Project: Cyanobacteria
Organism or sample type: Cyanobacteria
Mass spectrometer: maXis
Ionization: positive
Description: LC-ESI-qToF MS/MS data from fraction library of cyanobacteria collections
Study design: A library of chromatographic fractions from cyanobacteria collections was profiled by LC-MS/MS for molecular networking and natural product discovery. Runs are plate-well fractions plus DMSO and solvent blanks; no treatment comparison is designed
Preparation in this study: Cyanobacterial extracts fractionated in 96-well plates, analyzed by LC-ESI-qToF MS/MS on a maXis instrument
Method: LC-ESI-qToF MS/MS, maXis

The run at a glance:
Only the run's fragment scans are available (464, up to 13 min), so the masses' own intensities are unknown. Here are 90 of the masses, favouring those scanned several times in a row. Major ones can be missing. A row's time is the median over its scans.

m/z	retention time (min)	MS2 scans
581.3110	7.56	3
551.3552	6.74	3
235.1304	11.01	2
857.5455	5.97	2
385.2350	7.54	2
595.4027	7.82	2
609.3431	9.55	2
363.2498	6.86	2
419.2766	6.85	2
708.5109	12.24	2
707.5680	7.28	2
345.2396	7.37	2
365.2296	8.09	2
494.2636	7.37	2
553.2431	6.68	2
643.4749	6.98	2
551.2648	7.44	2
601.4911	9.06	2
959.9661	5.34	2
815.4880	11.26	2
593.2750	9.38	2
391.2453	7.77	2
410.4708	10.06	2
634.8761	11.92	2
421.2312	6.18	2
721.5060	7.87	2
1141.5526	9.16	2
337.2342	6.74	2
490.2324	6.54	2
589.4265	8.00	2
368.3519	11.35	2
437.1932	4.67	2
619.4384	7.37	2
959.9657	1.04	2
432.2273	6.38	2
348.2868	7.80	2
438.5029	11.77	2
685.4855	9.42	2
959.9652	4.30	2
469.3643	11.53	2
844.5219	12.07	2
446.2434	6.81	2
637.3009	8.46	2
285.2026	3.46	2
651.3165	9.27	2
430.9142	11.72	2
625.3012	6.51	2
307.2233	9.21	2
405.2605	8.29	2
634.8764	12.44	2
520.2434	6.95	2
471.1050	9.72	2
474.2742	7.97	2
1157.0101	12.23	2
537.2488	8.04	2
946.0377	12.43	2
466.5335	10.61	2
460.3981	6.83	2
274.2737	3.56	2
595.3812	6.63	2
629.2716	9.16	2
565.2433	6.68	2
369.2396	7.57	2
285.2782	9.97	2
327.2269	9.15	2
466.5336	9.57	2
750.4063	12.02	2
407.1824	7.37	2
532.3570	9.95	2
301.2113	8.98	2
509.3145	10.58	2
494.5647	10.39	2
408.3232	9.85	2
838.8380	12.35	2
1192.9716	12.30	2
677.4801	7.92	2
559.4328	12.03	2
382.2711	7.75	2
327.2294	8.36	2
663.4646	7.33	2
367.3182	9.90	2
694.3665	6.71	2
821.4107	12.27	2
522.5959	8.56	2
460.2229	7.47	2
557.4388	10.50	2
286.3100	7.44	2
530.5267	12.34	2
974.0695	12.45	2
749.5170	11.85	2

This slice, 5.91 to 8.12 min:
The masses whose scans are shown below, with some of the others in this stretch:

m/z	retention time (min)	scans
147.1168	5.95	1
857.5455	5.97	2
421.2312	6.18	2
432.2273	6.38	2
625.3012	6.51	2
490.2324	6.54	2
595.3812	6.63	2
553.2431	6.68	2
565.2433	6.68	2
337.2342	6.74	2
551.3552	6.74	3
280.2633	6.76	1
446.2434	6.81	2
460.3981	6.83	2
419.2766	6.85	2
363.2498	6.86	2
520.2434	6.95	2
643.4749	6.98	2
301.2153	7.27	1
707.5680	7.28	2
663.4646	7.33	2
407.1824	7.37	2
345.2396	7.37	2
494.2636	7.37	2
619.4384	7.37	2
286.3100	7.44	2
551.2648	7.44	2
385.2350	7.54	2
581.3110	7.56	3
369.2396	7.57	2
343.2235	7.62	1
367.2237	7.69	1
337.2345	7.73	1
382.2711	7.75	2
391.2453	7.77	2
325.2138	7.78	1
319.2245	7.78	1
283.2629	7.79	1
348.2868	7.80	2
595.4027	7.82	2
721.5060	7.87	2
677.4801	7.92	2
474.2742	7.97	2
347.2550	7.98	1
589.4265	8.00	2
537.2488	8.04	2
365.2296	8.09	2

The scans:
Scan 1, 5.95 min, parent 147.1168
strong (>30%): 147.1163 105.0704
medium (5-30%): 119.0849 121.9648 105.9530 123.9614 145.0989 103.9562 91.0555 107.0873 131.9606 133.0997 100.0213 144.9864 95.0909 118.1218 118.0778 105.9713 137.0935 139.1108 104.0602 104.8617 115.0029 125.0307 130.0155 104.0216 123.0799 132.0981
Ion formula probably C11H15+.

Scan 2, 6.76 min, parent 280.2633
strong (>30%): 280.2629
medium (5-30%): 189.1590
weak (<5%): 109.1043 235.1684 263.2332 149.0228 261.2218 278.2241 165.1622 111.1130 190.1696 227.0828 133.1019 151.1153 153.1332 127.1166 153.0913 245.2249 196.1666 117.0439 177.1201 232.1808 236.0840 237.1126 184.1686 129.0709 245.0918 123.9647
Ion formula probably C18H34NO+. The call may need more than this one scan.

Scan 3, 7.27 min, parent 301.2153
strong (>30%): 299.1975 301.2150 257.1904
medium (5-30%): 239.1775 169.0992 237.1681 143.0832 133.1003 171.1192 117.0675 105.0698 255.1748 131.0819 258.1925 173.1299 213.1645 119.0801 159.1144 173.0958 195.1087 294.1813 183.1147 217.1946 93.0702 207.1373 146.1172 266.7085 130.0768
Ion formula probably C20H29O2+. Much of the strong signal is not assigned to this ion.

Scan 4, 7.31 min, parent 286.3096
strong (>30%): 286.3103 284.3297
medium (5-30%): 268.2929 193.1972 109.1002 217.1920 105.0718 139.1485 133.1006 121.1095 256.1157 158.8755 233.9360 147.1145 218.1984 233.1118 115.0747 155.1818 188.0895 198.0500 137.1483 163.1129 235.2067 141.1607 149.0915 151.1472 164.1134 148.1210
Ion formula probably C18H40NO+. This scan alone may not settle the call.

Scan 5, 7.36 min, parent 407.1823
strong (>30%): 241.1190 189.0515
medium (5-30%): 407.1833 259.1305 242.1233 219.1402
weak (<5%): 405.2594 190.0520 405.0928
Ion C23H28NaO5+, likely [M+Na]+ of C23H28O5; structure open. Estimated probability 0.77.
Annotated peaks: 189.0515 C9H10NaO3+ | 219.1402 C14H19O2+ | 241.1190 C14H18NaO2+ | 407.1833 C23H28NaO5+ precursor

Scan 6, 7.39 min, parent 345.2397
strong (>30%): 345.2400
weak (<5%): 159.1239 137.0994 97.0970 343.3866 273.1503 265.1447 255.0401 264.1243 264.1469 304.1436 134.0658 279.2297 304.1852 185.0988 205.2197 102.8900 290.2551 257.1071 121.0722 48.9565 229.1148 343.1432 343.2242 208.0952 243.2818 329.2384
Ion formula probably C22H33O3+. This scan alone may not settle the call.

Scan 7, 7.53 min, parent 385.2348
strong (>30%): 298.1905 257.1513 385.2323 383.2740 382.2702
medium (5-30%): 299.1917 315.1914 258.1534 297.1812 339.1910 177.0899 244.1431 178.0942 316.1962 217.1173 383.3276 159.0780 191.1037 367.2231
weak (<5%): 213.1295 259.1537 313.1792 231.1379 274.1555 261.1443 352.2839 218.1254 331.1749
Ion formula probably C22H34NaO4+. Estimated probability 0.62.
Annotated peaks: 159.0780 C9H12NaO+ | 191.1037 C10H16NaO2+ | 213.1295 C15H17O+ | 217.1173 C12H18NaO2+ | 297.1812 C18H26NaO2+ | 315.1914 C18H28NaO3+ | 339.1910 C20H28NaO3+ | 367.2231 C22H32NaO3+ | 385.2323 C22H34NaO4+ precursor

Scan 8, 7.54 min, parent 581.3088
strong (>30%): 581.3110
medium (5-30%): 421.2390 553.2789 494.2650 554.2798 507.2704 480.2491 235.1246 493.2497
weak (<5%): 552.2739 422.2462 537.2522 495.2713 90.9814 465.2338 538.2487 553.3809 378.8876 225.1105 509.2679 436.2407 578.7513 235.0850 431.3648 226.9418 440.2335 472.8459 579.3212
Ion C35H41N4O4+, likely [M+H]+ of C35H40N4O4; structure open. This scan alone may not settle the call. Estimated probability 0.76.
Annotated peaks: 225.1105 C12H17O4+ | 235.1246 C16H15N2+ | 436.2407 C29H30N3O+ | 480.2491 C32H34NO3+ | 493.2497 C32H33N2O3+ | 494.2650 C33H36NO3+ | 495.2713 C31H35N4O2+ | 507.2704 C32H35N4O2+ | 537.2522 C32H33N4O4+ | 553.2789 C33H37N4O4+ | 581.3110 C35H41N4O4+ precursor

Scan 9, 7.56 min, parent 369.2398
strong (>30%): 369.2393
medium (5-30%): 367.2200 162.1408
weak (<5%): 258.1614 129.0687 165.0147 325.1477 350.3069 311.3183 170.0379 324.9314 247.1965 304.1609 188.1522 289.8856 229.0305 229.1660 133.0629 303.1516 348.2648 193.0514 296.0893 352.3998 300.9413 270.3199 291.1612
Ion formula C22H34NaO3+; adduct and structure open. This scan alone may not settle the call.

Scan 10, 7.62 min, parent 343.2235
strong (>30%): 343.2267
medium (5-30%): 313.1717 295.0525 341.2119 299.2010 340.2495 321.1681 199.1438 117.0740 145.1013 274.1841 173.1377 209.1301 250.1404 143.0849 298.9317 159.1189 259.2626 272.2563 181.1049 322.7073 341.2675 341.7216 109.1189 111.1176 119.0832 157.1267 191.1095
Ion formula probably C20H32NaO3+. Another ion of the same compound would help confirm this.

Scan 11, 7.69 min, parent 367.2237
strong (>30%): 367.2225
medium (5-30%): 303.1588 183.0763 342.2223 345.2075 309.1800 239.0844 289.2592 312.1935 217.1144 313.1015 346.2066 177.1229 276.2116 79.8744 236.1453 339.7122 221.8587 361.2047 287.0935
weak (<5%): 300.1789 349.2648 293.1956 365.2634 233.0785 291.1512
Ion formula probably C22H32NaO3+. Another ion of the same compound would help confirm this.

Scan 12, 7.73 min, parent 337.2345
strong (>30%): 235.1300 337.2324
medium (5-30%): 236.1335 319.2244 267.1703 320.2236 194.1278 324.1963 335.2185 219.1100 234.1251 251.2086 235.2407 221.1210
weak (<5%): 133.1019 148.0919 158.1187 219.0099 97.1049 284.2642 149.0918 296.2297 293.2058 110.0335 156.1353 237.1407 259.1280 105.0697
Tentatively the lipid FA 18:1;O2 (C18H34O4, [M+Na]+). This scan alone may not settle the call. Estimated probability 0.52.
Annotated peaks: 105.0697 C8H9+ | 133.1019 C10H13+ | 149.0918 C8H14NaO+ | 235.1300 C12H20NaO3+ | 293.2058 C16H30NaO3+ | 319.2244 C18H32NaO3+ | 337.2324 C18H34NaO4+ precursor

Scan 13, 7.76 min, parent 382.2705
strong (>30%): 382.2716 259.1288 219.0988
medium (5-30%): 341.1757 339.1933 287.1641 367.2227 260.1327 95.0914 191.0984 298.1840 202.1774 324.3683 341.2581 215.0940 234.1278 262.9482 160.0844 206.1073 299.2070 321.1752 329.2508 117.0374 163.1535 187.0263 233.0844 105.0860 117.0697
Ion formula probably C23H37NNaO2+. Another ion of the same compound would help confirm this. Much of the strong signal is not assigned to this ion.

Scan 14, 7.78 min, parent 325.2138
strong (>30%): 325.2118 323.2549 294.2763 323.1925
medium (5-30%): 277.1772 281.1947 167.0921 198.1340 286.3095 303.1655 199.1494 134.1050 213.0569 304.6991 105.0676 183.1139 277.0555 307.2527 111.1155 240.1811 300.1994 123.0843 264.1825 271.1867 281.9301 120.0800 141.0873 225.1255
Ion formula C20H30NaO2+; adduct and structure open. Another ion of the same compound would help confirm this. Much of the strong signal is not assigned to this ion.

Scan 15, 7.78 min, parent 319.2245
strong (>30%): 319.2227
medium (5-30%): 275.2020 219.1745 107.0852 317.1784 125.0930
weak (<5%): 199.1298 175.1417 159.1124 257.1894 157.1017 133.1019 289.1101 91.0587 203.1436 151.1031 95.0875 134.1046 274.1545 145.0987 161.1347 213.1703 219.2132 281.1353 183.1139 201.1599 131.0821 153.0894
Ion formula probably C20H31O3+.

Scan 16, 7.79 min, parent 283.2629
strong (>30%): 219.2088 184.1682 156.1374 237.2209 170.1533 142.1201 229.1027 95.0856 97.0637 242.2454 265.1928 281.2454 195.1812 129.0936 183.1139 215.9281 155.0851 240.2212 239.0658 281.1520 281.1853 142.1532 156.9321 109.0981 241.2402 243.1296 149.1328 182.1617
Ion formula probably C18H35O2+. This scan alone may not settle the call.

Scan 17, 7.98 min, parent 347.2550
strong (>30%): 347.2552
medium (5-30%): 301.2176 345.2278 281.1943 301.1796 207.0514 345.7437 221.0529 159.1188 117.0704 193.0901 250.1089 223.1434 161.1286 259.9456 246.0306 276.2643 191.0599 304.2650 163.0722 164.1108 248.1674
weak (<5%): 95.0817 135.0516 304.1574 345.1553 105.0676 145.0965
Ion formula probably C22H35O3+. Another ion of the same compound would help confirm this.

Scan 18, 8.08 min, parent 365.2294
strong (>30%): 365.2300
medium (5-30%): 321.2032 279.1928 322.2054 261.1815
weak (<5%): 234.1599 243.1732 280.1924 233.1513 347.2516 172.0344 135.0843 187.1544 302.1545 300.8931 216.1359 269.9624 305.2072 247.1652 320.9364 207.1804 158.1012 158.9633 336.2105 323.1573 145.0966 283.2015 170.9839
Ion C19H34NaO5+, likely [M+Na]+ of C19H34O5; structure open. This scan alone may not settle the call. Estimated probability 0.73.
Annotated peaks: 233.1513 C13H22NaO2+ | 247.1652 C14H24NaO2+ | 261.1815 C15H26NaO2+ | 305.2072 C17H30NaO3+ | 365.2300 C19H34NaO5+ precursor

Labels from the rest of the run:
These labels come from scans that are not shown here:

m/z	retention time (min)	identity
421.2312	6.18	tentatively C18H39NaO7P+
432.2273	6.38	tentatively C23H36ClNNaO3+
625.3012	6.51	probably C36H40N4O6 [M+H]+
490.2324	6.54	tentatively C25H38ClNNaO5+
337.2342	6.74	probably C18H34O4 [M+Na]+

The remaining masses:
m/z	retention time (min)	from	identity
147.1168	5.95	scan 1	tentatively C11H15+
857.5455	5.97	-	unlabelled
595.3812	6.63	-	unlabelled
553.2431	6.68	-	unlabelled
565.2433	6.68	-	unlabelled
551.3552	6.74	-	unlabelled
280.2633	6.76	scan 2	tentatively C18H34NO+
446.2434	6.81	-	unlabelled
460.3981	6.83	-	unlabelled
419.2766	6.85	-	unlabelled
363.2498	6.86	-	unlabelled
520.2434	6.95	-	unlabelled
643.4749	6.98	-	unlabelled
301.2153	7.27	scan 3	tentatively C20H29O2+ (the spectrum may be mixed)
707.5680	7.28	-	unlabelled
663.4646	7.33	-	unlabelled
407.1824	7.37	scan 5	probably C23H28O5 [M+Na]+
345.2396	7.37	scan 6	tentatively C22H33O3+
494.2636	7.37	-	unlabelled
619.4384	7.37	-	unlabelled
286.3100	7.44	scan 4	tentatively C18H40NO+
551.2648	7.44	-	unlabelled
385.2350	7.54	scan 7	tentatively C22H34NaO4+
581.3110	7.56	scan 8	probably C35H40N4O4 [M+H]+
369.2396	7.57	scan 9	probably C22H34NaO3+
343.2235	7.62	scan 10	tentatively C20H32NaO3+
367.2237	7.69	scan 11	tentatively C22H32NaO3+
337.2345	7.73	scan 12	tentatively FA 18:1;O2, C18H34O4 [M+Na]+
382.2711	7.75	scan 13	tentatively C23H37NNaO2+ (the spectrum may be mixed)
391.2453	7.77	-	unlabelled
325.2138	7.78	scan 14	probably C20H30NaO2+ (the spectrum may be mixed)
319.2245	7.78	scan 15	tentatively C20H31O3+
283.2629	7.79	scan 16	tentatively C18H35O2+
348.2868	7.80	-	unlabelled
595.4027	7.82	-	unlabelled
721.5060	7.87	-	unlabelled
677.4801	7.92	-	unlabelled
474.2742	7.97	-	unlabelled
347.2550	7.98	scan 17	tentatively C22H35O3+
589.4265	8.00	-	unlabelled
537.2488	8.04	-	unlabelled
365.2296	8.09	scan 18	probably C19H34O5 [M+Na]+